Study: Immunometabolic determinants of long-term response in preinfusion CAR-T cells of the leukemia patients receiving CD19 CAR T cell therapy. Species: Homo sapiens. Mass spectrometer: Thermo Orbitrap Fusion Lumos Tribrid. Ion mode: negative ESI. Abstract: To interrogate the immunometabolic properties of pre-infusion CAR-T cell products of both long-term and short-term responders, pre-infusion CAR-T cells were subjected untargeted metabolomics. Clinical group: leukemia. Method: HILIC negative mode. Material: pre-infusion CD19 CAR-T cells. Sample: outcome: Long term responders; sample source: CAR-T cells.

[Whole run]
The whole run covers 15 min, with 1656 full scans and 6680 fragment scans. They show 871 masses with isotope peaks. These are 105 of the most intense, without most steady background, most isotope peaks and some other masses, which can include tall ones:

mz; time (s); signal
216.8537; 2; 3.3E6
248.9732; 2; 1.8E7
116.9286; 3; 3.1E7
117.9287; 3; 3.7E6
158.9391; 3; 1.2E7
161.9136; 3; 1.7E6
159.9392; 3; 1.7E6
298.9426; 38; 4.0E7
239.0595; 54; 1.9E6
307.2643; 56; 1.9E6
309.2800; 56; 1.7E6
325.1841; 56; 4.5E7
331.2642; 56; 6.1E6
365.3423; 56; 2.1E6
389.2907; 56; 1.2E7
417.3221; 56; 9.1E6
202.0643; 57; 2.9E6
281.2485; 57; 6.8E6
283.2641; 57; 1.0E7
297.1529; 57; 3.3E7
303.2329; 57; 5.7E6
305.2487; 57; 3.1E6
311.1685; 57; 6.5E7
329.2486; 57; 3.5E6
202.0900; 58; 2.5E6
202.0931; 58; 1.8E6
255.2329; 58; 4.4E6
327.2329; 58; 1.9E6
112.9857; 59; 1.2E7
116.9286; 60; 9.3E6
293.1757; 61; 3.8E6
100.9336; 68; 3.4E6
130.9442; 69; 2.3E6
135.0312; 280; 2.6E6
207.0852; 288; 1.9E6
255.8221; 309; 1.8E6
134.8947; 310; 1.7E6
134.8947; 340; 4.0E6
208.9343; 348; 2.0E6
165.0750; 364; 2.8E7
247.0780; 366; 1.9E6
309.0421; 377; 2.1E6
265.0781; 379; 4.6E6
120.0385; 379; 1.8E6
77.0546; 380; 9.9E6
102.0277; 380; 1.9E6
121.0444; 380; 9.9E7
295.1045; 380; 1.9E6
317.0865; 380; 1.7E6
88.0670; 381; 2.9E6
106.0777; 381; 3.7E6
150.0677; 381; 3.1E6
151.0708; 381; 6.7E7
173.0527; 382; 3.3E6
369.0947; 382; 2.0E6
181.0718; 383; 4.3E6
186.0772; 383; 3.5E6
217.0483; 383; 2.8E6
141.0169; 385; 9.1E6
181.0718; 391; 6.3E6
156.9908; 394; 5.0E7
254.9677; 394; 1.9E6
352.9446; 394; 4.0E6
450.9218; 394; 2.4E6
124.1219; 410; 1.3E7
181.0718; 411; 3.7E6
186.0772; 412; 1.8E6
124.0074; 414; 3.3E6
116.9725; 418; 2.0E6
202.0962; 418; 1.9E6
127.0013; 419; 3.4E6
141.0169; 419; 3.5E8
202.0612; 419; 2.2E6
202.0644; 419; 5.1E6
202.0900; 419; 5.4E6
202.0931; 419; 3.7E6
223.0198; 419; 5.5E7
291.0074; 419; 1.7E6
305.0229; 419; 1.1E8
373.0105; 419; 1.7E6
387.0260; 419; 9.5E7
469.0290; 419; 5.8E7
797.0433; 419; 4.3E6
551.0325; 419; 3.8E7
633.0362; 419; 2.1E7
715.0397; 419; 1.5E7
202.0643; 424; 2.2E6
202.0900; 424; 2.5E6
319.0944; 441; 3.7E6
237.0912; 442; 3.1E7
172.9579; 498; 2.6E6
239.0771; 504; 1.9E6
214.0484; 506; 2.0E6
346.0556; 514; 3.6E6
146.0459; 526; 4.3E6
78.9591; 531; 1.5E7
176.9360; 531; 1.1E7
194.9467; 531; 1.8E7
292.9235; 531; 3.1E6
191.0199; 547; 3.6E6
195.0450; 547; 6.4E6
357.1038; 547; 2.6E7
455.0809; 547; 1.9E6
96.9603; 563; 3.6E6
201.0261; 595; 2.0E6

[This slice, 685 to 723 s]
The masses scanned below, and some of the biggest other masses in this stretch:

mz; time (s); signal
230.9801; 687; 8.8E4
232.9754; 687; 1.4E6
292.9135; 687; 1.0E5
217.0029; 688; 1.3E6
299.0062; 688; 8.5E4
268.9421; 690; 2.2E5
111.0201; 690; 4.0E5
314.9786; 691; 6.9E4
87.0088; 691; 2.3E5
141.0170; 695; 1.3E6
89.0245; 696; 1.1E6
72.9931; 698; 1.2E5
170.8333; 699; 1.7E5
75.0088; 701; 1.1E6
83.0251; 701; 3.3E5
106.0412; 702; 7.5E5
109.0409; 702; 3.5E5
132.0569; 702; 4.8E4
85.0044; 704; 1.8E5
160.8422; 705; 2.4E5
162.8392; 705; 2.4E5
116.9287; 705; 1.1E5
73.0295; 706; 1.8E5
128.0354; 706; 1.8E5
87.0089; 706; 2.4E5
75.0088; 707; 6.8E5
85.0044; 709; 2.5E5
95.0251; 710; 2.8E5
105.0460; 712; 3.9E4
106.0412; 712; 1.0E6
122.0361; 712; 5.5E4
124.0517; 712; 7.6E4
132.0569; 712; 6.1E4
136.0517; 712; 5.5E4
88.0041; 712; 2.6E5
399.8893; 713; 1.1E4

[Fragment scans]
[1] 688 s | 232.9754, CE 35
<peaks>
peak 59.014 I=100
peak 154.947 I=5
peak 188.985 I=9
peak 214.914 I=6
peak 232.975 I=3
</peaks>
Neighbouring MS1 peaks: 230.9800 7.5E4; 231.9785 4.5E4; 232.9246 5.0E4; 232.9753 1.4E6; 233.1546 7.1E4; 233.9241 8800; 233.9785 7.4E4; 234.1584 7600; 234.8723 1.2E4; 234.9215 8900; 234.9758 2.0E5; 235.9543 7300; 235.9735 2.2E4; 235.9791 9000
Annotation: Low-mass fragments fit 59.014 C2H3O2-. Formula candidates: C7H5O7S-, score 0.48. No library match.

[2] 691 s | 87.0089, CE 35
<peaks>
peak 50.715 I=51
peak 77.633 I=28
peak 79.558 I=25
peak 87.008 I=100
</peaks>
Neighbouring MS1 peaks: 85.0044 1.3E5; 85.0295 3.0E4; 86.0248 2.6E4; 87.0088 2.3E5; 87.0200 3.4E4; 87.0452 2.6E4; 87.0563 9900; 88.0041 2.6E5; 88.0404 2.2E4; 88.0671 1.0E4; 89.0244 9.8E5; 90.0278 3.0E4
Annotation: Ion formula C3H3O3-; adduct and structure open. A better scan would help confirm this.

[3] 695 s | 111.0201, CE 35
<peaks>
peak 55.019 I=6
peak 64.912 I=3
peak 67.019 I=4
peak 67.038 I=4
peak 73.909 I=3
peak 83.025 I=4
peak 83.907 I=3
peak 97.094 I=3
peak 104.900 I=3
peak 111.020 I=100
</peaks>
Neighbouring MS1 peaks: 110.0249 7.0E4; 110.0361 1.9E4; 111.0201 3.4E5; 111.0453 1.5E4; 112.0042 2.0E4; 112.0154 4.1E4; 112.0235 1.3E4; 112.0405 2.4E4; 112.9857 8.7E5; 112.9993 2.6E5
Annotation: Ion formula C4H3N2O2-; adduct and structure open.

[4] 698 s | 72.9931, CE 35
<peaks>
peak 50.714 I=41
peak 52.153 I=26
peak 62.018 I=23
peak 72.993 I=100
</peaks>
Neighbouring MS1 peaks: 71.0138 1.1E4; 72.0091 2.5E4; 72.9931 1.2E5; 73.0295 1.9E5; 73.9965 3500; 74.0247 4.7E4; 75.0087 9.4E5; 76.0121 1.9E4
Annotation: Best ion formula, uncertain: C2HO3-. This ion alone may not settle the call. The spectrum may be mixed.

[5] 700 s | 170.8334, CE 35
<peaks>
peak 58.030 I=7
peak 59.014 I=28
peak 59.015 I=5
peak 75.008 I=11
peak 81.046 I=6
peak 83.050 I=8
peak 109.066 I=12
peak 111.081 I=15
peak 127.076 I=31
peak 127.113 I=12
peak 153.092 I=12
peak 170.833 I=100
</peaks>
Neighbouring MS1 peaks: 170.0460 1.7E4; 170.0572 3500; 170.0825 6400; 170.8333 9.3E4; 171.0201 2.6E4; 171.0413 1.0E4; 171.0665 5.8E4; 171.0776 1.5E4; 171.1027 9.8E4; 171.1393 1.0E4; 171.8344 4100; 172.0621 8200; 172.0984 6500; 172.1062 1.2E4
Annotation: No confident formula. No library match. The spectrum may be mixed.

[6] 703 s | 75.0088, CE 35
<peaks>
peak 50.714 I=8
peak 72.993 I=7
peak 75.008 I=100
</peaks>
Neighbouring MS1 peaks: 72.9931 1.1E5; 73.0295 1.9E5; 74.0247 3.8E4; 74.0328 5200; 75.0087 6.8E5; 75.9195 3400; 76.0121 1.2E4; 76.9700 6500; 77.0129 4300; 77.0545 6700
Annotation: Ion formula C2H3O3-; adduct and structure open. A better scan would help confirm this.

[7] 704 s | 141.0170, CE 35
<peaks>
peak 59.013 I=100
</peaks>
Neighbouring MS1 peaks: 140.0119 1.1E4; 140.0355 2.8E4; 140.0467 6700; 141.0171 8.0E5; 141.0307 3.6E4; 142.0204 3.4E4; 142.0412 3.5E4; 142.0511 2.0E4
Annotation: Best ion formula, uncertain: C4H6NaO4-. This ion alone may not settle the call. (p = 0.89).
Assigned peaks:
  59.013 C2H3O2-

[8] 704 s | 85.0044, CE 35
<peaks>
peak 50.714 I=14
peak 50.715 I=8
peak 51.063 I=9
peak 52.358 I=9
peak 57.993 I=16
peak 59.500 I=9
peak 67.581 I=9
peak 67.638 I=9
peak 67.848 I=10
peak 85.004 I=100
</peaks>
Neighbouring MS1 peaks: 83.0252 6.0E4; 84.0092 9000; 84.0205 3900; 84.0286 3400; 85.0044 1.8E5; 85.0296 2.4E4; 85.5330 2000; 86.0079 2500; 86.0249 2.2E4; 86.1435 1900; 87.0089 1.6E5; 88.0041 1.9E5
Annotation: Ion formula C2HN2O2-; adduct and structure open. A better scan would help confirm this.

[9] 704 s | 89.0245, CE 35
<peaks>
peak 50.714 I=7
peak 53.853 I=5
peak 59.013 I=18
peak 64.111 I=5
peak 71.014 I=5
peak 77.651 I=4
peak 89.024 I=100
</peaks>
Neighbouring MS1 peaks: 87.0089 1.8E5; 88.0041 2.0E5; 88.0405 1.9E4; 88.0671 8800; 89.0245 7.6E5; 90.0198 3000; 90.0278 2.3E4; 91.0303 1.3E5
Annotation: Ion C3H5O3-, likely [M-H]- of C3H6O3; structure open. (p = 0.99). Likely class: Organooxygen compounds.
Assigned peaks:
  59.013 C2H3O2-
  71.014 C3H3O2-
  89.024 C3H5O3- precursor
Structure candidates for C3H6O3 [M-H]-, most likely first:
  Glyceraldehyde, O=CC(O)CO, p=0.18
  3-hydroxypropionic acid, O=C(O)CCO, p=0.16
  Lactic acid, CC(O)C(=O)O, p=0.05
  not listed, p=0.61

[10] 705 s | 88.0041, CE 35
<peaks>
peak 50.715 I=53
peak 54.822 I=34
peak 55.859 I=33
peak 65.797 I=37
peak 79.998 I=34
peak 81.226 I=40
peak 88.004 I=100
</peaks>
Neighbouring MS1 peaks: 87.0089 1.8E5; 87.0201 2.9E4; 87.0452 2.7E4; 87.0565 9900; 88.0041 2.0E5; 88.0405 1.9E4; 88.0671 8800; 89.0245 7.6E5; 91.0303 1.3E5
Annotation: Best ion formula, uncertain: C2H2NO3-. A better scan would help confirm this. Some main peaks are unassigned, so the spectrum may be mixed.

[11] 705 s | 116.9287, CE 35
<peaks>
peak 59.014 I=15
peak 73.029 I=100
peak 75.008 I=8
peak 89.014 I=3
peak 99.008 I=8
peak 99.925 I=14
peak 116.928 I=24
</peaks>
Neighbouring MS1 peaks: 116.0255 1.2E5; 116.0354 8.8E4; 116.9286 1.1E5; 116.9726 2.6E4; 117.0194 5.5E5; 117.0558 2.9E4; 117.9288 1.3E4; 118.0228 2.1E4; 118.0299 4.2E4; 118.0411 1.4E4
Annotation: Likely inorganic or metal-containing ion. A better scan would help confirm this. (p = 0.78) The spectrum may be mixed.

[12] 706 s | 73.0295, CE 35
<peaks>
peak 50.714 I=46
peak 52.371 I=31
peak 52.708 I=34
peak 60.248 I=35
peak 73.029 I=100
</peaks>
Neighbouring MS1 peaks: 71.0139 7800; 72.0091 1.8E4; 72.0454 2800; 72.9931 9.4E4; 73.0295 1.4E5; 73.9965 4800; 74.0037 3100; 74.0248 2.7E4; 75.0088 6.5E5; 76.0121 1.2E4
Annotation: Ion formula C3H5O2-; adduct and structure open. A better scan would help confirm this.

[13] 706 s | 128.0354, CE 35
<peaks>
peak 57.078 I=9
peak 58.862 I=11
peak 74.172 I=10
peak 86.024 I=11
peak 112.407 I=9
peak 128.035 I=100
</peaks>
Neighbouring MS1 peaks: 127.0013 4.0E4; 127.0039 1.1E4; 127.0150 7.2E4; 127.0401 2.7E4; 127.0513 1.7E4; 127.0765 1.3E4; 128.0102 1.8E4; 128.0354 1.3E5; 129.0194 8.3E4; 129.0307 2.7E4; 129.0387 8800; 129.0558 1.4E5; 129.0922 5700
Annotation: Ion formula C5H6NO3-; adduct and structure open. A better scan would help confirm this.

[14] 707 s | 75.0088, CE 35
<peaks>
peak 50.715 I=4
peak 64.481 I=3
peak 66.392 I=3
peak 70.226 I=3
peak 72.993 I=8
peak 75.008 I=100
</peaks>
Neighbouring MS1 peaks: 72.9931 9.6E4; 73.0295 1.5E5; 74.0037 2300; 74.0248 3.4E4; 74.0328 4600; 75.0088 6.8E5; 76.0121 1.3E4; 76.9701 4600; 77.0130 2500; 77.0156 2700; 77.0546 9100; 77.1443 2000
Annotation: Ion formula C2H3O3-; adduct and structure open. A better scan would help confirm this.

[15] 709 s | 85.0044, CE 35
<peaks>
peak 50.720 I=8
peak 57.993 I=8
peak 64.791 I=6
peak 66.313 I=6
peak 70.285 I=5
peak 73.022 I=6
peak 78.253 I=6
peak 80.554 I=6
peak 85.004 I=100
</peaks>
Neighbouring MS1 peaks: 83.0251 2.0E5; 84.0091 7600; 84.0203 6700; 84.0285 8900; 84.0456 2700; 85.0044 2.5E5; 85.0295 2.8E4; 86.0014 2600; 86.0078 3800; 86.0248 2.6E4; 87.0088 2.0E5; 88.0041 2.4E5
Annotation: Ion formula C2HN2O2-; adduct and structure open. A better scan would help confirm this.

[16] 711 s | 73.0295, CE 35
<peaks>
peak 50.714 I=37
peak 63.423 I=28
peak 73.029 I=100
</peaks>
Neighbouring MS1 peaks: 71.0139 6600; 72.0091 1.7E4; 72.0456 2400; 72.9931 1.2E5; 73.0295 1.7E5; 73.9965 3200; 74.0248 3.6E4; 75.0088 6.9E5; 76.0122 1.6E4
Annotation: Ion formula C3H5O2-; adduct and structure open. A better scan would help confirm this.

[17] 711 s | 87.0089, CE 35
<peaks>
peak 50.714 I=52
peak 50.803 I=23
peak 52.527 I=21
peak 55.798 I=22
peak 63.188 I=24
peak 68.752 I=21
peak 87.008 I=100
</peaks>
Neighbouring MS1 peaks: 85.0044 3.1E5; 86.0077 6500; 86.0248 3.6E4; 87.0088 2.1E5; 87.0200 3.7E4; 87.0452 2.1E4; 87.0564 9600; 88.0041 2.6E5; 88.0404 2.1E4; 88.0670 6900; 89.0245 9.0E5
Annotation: Ion formula C3H3O3-; adduct and structure open. A better scan would help confirm this. Some main peaks are unassigned, so the spectrum may be mixed.

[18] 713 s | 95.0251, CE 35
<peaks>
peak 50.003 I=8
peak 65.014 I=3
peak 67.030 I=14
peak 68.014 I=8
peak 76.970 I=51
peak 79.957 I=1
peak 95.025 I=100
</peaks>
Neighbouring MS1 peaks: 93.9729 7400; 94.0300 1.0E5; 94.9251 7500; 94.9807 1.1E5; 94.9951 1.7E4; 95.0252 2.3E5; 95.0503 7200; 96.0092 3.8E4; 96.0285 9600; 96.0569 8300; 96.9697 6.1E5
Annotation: Ion C4H3N2O-, likely [M-H]- of C4H4N2O; structure open.

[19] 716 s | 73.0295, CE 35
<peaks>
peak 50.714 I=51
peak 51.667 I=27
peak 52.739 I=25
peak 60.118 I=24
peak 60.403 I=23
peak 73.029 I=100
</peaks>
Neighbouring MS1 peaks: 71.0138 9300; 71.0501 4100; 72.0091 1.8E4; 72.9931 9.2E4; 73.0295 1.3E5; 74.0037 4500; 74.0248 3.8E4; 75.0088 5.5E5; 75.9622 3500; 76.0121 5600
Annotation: Ion formula C3H5O2-; adduct and structure open. A better scan would help confirm this.

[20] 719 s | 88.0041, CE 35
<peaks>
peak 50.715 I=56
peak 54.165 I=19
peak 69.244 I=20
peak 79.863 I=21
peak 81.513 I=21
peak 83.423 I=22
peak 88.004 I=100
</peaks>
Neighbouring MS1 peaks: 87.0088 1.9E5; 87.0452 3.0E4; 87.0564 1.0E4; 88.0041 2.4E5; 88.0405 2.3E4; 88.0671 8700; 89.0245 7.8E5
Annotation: Ion formula C2H2NO3-; adduct and structure open. A better scan would help confirm this. Some main peaks are unassigned, so the spectrum may be mixed.

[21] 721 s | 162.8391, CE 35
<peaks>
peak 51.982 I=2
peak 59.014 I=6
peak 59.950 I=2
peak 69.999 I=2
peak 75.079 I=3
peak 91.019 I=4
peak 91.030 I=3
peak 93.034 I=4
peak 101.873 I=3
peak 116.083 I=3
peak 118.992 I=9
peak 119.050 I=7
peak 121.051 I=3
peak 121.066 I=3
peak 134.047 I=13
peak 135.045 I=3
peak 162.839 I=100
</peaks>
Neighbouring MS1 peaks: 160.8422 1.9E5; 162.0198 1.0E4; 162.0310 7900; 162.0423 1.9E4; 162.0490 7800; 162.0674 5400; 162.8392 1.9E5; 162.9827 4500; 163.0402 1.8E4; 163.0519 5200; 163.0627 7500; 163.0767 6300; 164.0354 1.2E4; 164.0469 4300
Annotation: No confident formula. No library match.

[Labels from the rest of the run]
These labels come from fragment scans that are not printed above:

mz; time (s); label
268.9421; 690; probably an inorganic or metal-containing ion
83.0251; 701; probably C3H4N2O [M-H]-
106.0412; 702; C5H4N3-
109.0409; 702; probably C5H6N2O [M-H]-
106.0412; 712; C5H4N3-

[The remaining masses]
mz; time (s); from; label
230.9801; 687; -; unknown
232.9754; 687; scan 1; unknown
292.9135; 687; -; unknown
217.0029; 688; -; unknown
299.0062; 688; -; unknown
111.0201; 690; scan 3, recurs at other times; probably C4H3N2O2- (perhaps background, or a peak's tail)
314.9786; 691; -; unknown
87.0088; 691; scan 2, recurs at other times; probably C3H3O3- (perhaps background, or a peak's tail)
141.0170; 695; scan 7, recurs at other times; tentatively C4H6NaO4- (perhaps background, or a peak's tail)
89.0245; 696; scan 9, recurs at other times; probably C3H6O3 [M-H]- (perhaps background, or a peak's tail)
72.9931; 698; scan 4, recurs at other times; tentatively C2HO3- (the spectrum may be mixed) (perhaps background, or a peak's tail)
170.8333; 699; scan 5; unknown
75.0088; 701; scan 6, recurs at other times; probably C2H3O3- (perhaps background, or a peak's tail)
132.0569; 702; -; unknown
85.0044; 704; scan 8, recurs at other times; probably C2HN2O2- (perhaps background, or a peak's tail)
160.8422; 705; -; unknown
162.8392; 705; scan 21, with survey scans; probably an isotope peak of 160.8422
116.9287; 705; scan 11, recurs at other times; probably an inorganic or metal-containing ion (perhaps background, or a peak's tail)
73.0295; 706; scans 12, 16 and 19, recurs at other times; probably C3H5O2- (perhaps background, or a peak's tail)
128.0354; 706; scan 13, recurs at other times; probably C5H6NO3- (perhaps background, or a peak's tail)
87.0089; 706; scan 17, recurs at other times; probably C3H3O3- (the spectrum may be mixed) (perhaps background, or a peak's tail)
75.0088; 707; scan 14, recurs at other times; probably C2H3O3- (perhaps background, or a peak's tail)
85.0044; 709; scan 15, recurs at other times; probably C2HN2O2- (perhaps background, or a peak's tail)
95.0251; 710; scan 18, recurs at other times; probably C4H4N2O [M-H]- (perhaps background, or a peak's tail)
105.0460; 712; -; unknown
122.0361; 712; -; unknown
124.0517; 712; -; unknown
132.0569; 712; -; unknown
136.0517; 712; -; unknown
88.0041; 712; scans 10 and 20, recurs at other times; tentatively C2H2NO3- (the spectrum may be mixed) (perhaps background, or a peak's tail)
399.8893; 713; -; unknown